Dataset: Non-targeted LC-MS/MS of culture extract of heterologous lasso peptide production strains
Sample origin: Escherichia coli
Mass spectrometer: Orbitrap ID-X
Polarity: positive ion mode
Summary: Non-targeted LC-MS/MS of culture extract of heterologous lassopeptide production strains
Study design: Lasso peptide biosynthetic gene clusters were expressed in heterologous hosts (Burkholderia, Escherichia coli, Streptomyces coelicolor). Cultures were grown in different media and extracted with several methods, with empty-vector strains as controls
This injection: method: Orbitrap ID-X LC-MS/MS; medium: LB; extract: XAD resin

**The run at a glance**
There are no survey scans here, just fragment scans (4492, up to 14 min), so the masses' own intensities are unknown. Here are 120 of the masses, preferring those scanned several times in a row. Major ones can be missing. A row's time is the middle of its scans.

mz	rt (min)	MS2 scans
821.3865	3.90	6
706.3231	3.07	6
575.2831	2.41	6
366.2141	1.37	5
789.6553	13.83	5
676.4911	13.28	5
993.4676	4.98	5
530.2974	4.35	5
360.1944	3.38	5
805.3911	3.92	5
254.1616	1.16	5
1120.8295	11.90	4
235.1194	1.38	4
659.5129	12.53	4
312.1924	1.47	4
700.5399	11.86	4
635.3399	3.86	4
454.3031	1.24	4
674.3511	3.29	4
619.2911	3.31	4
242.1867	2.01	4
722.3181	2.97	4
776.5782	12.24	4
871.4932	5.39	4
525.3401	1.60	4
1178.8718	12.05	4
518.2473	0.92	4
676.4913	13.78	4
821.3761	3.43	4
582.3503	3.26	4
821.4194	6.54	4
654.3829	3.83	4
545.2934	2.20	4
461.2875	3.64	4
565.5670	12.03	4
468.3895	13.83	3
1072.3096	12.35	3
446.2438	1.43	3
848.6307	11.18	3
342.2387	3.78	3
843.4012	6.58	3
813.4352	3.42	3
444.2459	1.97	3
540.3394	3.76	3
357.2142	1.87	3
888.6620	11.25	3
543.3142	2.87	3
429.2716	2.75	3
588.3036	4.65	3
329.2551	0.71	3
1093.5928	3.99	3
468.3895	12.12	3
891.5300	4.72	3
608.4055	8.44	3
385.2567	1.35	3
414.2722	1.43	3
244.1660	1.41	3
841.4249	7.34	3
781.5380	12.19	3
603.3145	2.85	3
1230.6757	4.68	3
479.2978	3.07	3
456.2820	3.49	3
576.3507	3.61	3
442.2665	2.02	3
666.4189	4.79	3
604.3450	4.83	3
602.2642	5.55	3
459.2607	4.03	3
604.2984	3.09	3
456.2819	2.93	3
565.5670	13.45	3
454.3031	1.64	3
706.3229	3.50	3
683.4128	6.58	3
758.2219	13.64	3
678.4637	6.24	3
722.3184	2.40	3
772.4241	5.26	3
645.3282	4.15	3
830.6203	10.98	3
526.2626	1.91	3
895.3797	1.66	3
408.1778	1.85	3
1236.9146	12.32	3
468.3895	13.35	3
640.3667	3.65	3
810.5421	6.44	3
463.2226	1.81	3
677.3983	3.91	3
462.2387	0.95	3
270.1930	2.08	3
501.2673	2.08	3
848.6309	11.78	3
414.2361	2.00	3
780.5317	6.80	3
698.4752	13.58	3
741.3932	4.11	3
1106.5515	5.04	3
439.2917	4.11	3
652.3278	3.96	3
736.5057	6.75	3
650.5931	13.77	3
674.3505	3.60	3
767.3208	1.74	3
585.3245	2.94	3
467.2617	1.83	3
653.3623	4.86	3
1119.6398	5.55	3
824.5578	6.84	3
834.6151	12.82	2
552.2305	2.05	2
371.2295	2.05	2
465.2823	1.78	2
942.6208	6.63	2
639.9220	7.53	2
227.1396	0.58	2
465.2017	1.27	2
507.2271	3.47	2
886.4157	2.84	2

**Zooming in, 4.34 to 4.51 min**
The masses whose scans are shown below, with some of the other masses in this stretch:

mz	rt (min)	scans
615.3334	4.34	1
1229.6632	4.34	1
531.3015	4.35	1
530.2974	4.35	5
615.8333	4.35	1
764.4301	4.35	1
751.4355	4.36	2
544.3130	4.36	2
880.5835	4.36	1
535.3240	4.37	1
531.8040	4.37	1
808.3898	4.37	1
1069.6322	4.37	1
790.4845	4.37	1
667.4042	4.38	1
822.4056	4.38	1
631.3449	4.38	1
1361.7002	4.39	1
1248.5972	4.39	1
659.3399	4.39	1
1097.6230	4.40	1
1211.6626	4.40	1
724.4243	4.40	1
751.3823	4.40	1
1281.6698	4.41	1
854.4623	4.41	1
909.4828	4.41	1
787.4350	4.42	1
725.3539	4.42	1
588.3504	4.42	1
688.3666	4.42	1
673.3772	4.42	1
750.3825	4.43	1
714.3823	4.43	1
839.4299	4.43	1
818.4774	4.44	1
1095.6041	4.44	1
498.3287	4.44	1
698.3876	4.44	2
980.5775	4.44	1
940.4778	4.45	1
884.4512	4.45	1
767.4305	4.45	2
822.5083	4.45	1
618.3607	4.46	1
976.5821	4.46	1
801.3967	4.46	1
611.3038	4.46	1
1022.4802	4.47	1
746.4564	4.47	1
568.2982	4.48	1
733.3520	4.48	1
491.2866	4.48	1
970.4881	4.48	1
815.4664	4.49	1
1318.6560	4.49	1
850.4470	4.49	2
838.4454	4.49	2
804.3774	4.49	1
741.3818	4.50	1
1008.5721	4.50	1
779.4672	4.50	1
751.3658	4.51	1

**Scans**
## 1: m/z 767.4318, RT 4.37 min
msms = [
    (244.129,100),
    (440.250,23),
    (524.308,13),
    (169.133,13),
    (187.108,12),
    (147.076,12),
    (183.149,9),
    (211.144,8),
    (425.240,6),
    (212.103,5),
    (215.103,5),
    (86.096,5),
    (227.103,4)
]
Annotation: C35H59N8O11+; most likely C35H58N8O11 as [M+H]+. No structure assigned. A better scan would help confirm this.
Peaks: 244.129 = C10H18N3O4+ | 227.103 = C10H15N2O4+ | 215.103 = C9H15N2O4+ | 212.103 = C9H14N3O3+ | 211.144 = C11H19N2O2+ | 187.108 = C8H15N2O3+ | 183.149 = C10H19N2O+ | 169.133 = C9H17N2O+ | 147.076 = C5H11N2O3+ | 86.096 = C5H12N+

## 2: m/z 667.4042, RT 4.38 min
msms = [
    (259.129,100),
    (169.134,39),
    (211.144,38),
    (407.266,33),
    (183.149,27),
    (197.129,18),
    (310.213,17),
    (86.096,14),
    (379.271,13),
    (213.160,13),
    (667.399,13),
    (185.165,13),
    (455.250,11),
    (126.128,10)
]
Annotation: Ion formula probably C32H55N6O9+.
Peaks: 667.399 = precursor | 455.250 = C21H35N4O7+ | 407.266 = C21H35N4O4+ | 379.271 = C20H35N4O3+ | 310.213 = C16H28N3O3+ | 213.160 = C11H21N2O2+ | 211.144 = C11H19N2O2+ | 197.129 = C10H17N2O2+ | 185.165 = C10H21N2O+ | 183.149 = C10H19N2O+ | 169.134 = C9H17N2O+ | 126.128 = C8H16N+ | 86.096 = C5H12N+
Ranked candidates for C32H54N6O9 [M+H]+: 8% CC(C)CC(NC(=O)C(N)C(C)C)C(=O)N1CCCC1C(=O)NC(C(=O)N1CCCC1C(=O)NC(CCCC(=O)O)C(=O)O)C(C)C (in silico) | 3% COC(=O)C(CCC(=O)O)NC(=O)C1CCCN1C(=O)C(NC(=O)C1CCCN1C(=O)C(CC(C)C)NC(=O)C(N)C(C)C)C(C)C (in silico) | 89% not listed

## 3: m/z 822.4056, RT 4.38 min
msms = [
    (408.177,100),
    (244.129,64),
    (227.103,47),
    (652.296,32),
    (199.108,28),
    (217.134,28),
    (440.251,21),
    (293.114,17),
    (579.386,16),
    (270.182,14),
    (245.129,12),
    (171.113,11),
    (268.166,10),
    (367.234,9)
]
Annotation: Ion formula probably C36H61N7NaO11S+. Another ion of the same compound would help confirm this.
Peaks: 270.182 = C13H24N3O3+ | 244.129 = C10H18N3O4+ | 227.103 = C10H15N2O4+ | 217.134 = C13H17N2O+ | 199.108 = C9H15N2O3+ | 171.113 = C8H15N2O2+

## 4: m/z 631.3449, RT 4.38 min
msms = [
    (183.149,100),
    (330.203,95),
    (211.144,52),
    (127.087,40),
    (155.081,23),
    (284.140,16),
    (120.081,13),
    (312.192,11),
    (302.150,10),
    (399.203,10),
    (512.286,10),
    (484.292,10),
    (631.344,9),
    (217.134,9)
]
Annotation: C31H47N6O8+; most likely C31H46N6O8 as [M+H]+. No structure assigned. Class: Polypeptides.
Peaks: 631.344 = precursor | 512.286 = C27H38N5O5+ | 399.203 = C21H27N4O4+ | 330.203 = C15H28N3O5+ | 312.192 = C15H26N3O4+ | 302.150 = C16H20N3O3+ | 284.140 = C16H18N3O2+ | 217.134 = C13H17N2O+ | 211.144 = C11H19N2O2+ | 183.149 = C10H19N2O+ | 155.081 = C7H11N2O2+ | 127.087 = C6H11N2O+ | 120.081 = C8H10N+

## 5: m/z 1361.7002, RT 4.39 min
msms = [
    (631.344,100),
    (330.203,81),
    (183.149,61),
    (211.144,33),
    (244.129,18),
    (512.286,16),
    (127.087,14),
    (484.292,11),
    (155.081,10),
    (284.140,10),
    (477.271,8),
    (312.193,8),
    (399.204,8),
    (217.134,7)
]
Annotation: Small ions: 155.081 C7H11N2O2+, 127.087 C6H11N2O+.

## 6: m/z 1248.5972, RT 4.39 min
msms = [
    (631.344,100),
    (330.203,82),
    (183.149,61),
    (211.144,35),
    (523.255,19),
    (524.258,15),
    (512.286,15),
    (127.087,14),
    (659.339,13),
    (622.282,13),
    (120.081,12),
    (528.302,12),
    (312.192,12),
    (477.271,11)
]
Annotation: Ion formula probably C60H86N11O16S+.
Peaks: 183.149 = C10H19N2O+ | 127.087 = C6H11N2O+ | 120.081 = C8H10N+

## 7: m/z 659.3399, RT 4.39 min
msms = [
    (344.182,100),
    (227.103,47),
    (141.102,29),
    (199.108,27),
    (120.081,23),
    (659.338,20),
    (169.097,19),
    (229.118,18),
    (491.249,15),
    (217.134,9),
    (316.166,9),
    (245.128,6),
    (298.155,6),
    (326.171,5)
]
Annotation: C32H47N6O9+; most likely C32H46N6O9 as [M+H]+. No structure assigned. Class: Carboxylic acids and derivatives.
Peaks: 659.338 = precursor | 491.249 = C24H35N4O7+ | 344.182 = C15H26N3O6+ | 326.171 = C15H24N3O5+ | 316.166 = C17H22N3O3+ | 298.155 = C17H20N3O2+ | 245.128 = C14H17N2O2+ | 229.118 = C10H17N2O4+ | 227.103 = C10H15N2O4+ | 217.134 = C13H17N2O+ | 199.108 = C9H15N2O3+ | 169.097 = C8H13N2O2+ | 141.102 = C7H13N2O+ | 120.081 = C8H10N+
Ranked candidates for C32H46N6O9 [M+H]+: 23% CC(N)C(=O)N1CCCC1C(=O)NC(Cc1ccccc1)C(=O)N1CCCC1C(=O)NC(CCC(=O)O)C(=O)NC(C(=O)O)C(C)C (in silico) | 77% not listed

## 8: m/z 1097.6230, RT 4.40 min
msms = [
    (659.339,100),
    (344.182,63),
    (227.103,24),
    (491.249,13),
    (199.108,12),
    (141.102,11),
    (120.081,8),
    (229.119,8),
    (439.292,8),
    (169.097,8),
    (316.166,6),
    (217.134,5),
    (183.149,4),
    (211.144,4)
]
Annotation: Ion formula probably C49H85N12O16+. Another ion of the same compound would help confirm this.
Peaks: 316.166 = C17H22N3O3+ | 229.119 = C10H17N2O4+ | 227.103 = C10H15N2O4+ | 217.134 = C13H17N2O+ | 211.144 = C11H19N2O2+ | 199.108 = C9H15N2O3+ | 183.149 = C10H19N2O+ | 169.097 = C8H13N2O2+ | 141.102 = C7H13N2O+ | 120.081 = C8H10N+

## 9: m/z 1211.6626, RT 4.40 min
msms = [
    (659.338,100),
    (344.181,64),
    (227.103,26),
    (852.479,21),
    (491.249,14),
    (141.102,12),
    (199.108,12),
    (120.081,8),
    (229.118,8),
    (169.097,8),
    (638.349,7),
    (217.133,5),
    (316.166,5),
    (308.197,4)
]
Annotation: Small ions: 169.097 C8H13N2O2+, 141.102 C7H13N2O+, 120.081 C8H10N+.

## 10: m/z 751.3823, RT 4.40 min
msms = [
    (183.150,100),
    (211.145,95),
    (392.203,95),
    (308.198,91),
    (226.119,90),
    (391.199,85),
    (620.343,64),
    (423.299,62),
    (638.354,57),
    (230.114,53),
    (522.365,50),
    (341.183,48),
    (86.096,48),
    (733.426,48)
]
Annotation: Small ions: 86.096 C5H12N+. Often a marker: 86.096 (leucine or isoleucine immonium); isomers are possible.

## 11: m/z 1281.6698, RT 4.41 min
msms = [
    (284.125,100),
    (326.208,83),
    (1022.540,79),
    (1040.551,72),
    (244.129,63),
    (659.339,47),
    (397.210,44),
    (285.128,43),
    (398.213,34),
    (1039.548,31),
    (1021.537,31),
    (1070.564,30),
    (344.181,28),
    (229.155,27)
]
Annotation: No confident match or formula.

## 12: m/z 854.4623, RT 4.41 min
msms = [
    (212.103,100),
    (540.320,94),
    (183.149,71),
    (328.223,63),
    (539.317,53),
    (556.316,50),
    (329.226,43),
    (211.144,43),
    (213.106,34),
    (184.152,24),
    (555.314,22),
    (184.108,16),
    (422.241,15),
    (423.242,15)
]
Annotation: Ion formula probably C38H64N9O13+. A better scan would help confirm this.
Peaks: 423.242 = C29H31N2O+ | 328.223 = C16H30N3O4+ | 212.103 = C9H14N3O3+ | 211.144 = C11H19N2O2+ | 184.108 = C8H14N3O2+ | 183.149 = C10H19N2O+

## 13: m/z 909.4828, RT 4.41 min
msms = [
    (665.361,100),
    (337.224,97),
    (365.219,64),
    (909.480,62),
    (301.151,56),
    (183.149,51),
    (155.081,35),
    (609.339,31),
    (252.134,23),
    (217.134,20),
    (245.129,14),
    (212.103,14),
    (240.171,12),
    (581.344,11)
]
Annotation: Small ions: 155.081 C7H11N2O2+.

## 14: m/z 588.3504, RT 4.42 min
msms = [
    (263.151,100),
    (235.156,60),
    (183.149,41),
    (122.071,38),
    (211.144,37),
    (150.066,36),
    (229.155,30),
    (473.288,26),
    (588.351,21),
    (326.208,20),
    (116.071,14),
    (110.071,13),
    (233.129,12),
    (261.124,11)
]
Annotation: C29H46N7O6+; most likely C29H45N7O6 as [M+H]+. No structure assigned. Class: Polypeptides.
Peaks: 588.351 = precursor | 473.288 = C24H37N6O4+ | 263.151 = C13H19N4O2+ | 261.124 = C14H17N2O3+ | 235.156 = C12H19N4O+ | 233.129 = C13H17N2O2+ | 229.155 = C11H21N2O3+ | 211.144 = C11H19N2O2+ | 183.149 = C10H19N2O+ | 150.066 = C7H8N3O+ | 122.071 = C6H8N3+ | 116.071 = C5H10NO2+ | 110.071 = C5H8N3+

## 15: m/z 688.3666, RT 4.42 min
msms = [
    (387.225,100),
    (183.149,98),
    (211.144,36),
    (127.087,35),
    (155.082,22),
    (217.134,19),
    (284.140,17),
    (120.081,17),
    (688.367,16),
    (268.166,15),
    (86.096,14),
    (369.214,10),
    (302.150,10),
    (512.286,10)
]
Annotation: C33H50N7O9+; most likely C33H49N7O9 as [M+H]+. No structure assigned. Class: Polypeptides.
Peaks: 688.367 = precursor | 387.225 = C17H31N4O6+ | 369.214 = C17H29N4O5+ | 302.150 = C16H20N3O3+ | 284.140 = C16H18N3O2+ | 268.166 = C13H22N3O3+ | 217.134 = C13H17N2O+ | 211.144 = C11H19N2O2+ | 183.149 = C10H19N2O+ | 155.082 = C7H11N2O2+ | 127.087 = C6H11N2O+ | 120.081 = C8H10N+ | 86.096 = C5H12N+

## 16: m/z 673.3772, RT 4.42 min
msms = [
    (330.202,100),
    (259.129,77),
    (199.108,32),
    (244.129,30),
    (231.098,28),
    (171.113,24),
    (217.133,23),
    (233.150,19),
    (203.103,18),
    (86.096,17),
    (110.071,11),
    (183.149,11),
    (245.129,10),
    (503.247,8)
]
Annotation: Tentative formulas, best first: C30H53N6O11+, score 0.20. Small ions: 171.113 C8H15N2O2+, 110.071 C5H8N3+, 86.096 C5H12N+. Often a marker: 86.096 (leucine or isoleucine immonium); isomers are possible.

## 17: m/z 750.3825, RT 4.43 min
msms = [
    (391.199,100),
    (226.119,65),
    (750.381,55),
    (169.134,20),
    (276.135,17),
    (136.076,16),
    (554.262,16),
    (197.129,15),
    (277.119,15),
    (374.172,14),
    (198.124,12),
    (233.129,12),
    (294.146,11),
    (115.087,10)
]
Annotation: C38H52N7O9+; most likely C38H51N7O9 as [M+H]+. No structure assigned. Class: Carboxylic acids and derivatives.
Peaks: 750.381 = precursor | 554.262 = C28H36N5O7+ | 276.135 = C14H18N3O3+ | 233.129 = C13H17N2O2+ | 226.119 = C10H16N3O3+ | 198.124 = C9H16N3O2+ | 197.129 = C10H17N2O2+ | 169.134 = C9H17N2O+ | 136.076 = C8H10NO+ | 115.087 = C5H11N2O+

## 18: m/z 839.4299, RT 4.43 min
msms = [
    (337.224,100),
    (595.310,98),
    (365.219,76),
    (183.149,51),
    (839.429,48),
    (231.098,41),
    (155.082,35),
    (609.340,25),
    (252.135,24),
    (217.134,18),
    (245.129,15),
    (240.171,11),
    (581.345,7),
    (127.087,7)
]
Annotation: Ion formula probably C41H59N8O11+.
Peaks: 839.429 = precursor | 337.224 = C17H29N4O3+ | 252.135 = C12H18N3O3+ | 245.129 = C14H17N2O2+ | 240.171 = C12H22N3O2+ | 217.134 = C13H17N2O+ | 183.149 = C10H19N2O+ | 155.082 = C7H11N2O2+ | 127.087 = C6H11N2O+
Ranked candidates for C41H58N8O11 [M+H]+: 13% CCC(C)C(NC(=O)C1CCCN1C(=O)CNC(=O)C1CCCN1C(=O)C(Cc1ccccc1)NC(=O)C1CCCN1)C(=O)N1CCCC1C(=O)NC(CC(=O)O)C(=O)O (in silico) | 87% not listed

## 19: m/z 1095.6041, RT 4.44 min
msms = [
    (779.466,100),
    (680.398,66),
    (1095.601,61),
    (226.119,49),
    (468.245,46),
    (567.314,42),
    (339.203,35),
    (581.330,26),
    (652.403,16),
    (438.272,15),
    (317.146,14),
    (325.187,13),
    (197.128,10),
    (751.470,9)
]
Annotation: No confident match or formula.

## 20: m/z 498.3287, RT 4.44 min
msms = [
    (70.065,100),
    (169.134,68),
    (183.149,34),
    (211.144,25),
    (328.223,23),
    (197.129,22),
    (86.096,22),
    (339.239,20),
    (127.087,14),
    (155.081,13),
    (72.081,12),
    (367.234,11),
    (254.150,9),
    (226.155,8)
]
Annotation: C24H44N5O6+; most likely C24H43N5O6 as [M+H]+. No structure assigned. Class: Polypeptides.
Peaks: 367.234 = C18H31N4O4+ | 339.239 = C17H31N4O3+ | 328.223 = C16H30N3O4+ | 254.150 = C12H20N3O3+ | 226.155 = C11H20N3O2+ | 211.144 = C11H19N2O2+ | 197.129 = C10H17N2O2+ | 183.149 = C10H19N2O+ | 169.134 = C9H17N2O+ | 155.081 = C7H11N2O2+ | 127.087 = C6H11N2O+ | 86.096 = C5H12N+ | 72.081 = C4H10N+ | 70.065 = C4H8N+

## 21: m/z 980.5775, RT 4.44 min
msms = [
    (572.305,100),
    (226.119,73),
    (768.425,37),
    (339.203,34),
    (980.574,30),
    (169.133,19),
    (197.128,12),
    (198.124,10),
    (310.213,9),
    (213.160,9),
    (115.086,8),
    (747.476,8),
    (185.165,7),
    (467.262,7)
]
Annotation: Small ions: 169.133 C9H17N2O+, 115.086 C5H11N2O+.

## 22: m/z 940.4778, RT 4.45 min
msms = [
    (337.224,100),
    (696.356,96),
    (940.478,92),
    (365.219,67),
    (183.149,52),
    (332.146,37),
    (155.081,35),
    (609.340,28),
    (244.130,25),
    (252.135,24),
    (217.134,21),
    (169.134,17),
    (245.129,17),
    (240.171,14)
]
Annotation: Small ions: 169.134 C9H17N2O+, 155.081 C7H11N2O2+.

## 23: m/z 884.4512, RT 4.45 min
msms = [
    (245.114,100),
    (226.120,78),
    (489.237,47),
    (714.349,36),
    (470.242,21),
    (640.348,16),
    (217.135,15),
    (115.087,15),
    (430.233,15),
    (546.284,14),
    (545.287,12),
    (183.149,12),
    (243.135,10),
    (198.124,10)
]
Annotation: Ion formula probably C42H62N9O12+. Another ion of the same compound would help confirm this.
Peaks: 430.233 = C23H32N3O5+ | 226.120 = C10H16N3O3+ | 198.124 = C9H16N3O2+ | 183.149 = C10H19N2O+ | 115.087 = C5H11N2O+

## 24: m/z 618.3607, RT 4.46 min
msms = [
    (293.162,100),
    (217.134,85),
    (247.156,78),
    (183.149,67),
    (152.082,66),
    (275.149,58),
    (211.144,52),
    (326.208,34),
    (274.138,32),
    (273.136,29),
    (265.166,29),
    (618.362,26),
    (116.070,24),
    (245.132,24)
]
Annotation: Ion formula probably C30H48N7O7+. Another ion of the same compound would help confirm this.
Peaks: 618.362 = precursor | 274.138 = C9H18N6O4+• | 265.166 = C13H21N4O2+ | 247.156 = C13H19N4O+ | 245.132 = C19H17+ | 217.134 = C13H17N2O+ | 211.144 = C11H19N2O2+ | 183.149 = C10H19N2O+ | 152.082 = C7H10N3O+ | 116.070 = C5H10NO2+

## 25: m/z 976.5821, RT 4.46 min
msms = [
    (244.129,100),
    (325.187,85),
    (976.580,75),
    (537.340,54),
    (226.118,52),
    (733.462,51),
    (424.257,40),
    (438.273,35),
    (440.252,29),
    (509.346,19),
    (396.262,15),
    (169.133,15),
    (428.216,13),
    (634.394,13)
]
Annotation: Unknown.

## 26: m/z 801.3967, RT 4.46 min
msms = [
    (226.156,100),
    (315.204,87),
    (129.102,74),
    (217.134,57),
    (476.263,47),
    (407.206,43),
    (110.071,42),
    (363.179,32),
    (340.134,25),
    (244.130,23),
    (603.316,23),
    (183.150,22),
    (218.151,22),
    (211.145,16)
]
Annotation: Small ions: 129.102 C6H13N2O+, 110.071 C5H8N3+. Often a marker: 110.071 (histidine immonium); isomers are possible.

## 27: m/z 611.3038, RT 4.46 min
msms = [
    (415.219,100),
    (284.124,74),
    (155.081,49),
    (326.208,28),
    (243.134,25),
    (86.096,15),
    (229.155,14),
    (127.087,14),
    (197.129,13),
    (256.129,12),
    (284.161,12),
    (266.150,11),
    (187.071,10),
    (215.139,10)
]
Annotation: C27H43N6O10+; most likely C27H42N6O10 as [M+H]+. No structure assigned.
Peaks: 415.219 = C18H31N4O7+ | 326.208 = C16H28N3O4+ | 284.161 = C13H22N3O4+ | 284.124 = C12H18N3O5+ | 266.150 = C13H20N3O3+ | 256.129 = C11H18N3O4+ | 243.134 = C11H19N2O4+ | 229.155 = C11H21N2O3+ | 215.139 = C10H19N2O3+ | 197.129 = C10H17N2O2+ | 187.071 = C7H11N2O4+ | 155.081 = C7H11N2O2+ | 127.087 = C6H11N2O+ | 86.096 = C5H12N+

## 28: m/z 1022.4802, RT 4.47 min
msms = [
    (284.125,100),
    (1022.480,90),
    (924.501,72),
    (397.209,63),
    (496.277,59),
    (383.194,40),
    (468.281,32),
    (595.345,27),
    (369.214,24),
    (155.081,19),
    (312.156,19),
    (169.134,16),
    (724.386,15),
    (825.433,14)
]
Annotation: Neutral losses: H3PO4 to 924.501. Small ions: 169.134 C9H17N2O+, 155.081 C7H11N2O2+.

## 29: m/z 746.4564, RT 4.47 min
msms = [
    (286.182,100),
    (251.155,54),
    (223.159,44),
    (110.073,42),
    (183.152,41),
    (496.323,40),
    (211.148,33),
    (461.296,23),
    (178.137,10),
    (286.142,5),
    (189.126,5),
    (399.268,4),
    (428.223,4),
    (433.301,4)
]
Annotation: Ion formula probably C36H60N9O8+.
Peaks: 428.223 = C12H30N9O8+ | 251.155 = C17H19N2+ | 211.148 = C16H19+

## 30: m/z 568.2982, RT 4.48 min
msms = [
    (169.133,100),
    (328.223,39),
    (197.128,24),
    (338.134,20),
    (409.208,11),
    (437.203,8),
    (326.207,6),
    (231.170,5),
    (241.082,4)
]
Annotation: C26H42N5O9+; most likely C26H41N5O9 as [M+H]+. No structure assigned. Class: Polypeptides.
Peaks: 437.203 = C20H29N4O7+ | 409.208 = C19H29N4O6+ | 338.134 = C15H20N3O6+ | 328.223 = C16H30N3O4+ | 326.207 = C16H28N3O4+ | 241.082 = C10H13N2O5+ | 231.170 = C11H23N2O3+ | 197.128 = C10H17N2O2+ | 169.133 = C9H17N2O+
Ranked candidates for C26H41N5O9 [M+H]+: 8% CC(C)CC(NC(=O)C(NC(=O)C1CCCN1C(=O)C(CCC(=O)O)NC(=O)C1CCC(=O)N1)C(C)C)C(=O)O (in silico) | 3% CCC(C)C(NC(=O)C(NC(=O)C1CCCN1C(=O)C(CCC(=O)O)NC(=O)C1CCC(=O)N1)C(C)C)C(=O)O (in silico) | 89% not listed

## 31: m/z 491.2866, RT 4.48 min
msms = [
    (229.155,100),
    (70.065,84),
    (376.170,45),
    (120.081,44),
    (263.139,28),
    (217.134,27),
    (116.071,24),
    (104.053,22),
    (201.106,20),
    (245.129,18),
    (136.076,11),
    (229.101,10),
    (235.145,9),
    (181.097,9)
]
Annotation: C25H39N4O6+; most likely C25H38N4O6 as [M+H]+. No structure assigned.
Peaks: 263.139 = C14H19N2O3+ | 245.129 = C14H17N2O2+ | 235.145 = C13H19N2O2+ | 229.155 = C11H21N2O3+ | 229.101 = C18H13+ | 217.134 = C13H17N2O+ | 181.097 = C9H13N2O2+ | 136.076 = C8H10NO+ | 120.081 = C8H10N+ | 116.071 = C5H10NO2+ | 70.065 = C4H8N+

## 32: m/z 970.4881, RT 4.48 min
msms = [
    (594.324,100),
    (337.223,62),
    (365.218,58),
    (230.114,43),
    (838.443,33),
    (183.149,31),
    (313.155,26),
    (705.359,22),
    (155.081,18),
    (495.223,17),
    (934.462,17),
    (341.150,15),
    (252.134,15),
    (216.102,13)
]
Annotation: Neutral losses: C5H8O4 to 838.443. Small ions: 155.081 C7H11N2O2+.

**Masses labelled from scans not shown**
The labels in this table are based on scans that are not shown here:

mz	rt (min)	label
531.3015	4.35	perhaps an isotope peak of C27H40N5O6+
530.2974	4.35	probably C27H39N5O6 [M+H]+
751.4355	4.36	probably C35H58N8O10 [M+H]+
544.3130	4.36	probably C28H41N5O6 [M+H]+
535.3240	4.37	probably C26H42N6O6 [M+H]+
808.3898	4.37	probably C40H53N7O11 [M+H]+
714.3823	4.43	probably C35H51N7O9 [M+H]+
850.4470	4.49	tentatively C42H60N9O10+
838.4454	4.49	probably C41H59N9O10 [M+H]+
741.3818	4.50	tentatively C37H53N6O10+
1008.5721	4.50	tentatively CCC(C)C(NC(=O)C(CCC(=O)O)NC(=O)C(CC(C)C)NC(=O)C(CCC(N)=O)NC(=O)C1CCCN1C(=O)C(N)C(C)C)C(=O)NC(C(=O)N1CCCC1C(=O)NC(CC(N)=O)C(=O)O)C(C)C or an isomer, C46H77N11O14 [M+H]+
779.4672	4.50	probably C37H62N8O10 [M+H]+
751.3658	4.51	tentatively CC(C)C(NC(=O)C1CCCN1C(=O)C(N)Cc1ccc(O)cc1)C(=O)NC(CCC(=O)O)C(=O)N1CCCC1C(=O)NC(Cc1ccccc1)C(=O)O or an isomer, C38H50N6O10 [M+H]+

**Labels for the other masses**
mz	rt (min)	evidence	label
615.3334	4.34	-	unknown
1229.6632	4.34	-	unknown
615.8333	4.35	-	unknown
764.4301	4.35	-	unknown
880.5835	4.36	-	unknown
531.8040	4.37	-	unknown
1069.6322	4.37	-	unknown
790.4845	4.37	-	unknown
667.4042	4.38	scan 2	tentatively C32H55N6O9+
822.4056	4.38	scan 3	tentatively C36H61N7NaO11S+
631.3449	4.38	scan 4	probably C31H46N6O8 [M+H]+
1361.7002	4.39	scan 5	unknown
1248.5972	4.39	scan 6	tentatively C60H86N11O16S+
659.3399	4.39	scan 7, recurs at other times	probably C32H46N6O9 [M+H]+ (perhaps background, or a peak's tail)
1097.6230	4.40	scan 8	tentatively C49H85N12O16+
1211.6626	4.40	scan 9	unknown
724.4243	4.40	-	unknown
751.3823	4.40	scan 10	unknown
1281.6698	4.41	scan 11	unknown
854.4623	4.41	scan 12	tentatively C38H64N9O13+
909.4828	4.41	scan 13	unknown
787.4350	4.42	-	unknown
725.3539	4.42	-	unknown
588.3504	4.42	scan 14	probably C29H45N7O6 [M+H]+
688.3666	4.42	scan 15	probably C33H49N7O9 [M+H]+
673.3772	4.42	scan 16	unknown
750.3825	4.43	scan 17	probably C38H51N7O9 [M+H]+
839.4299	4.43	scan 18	tentatively C41H59N8O11+
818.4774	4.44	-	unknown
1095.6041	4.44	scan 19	unknown
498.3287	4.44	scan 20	probably C24H43N5O6 [M+H]+
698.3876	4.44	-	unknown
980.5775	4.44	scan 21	unknown
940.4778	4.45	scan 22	unknown
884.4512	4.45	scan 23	tentatively C42H62N9O12+
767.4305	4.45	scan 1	probably C35H58N8O11 [M+H]+
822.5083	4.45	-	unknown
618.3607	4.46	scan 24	tentatively C30H48N7O7+
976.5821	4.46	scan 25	unknown
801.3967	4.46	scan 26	unknown
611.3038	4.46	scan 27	probably C27H42N6O10 [M+H]+
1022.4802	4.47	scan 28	unknown
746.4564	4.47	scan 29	tentatively C36H60N9O8+
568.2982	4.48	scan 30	probably C26H41N5O9 [M+H]+
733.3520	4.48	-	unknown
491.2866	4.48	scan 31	probably C25H38N4O6 [M+H]+
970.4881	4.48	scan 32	unknown
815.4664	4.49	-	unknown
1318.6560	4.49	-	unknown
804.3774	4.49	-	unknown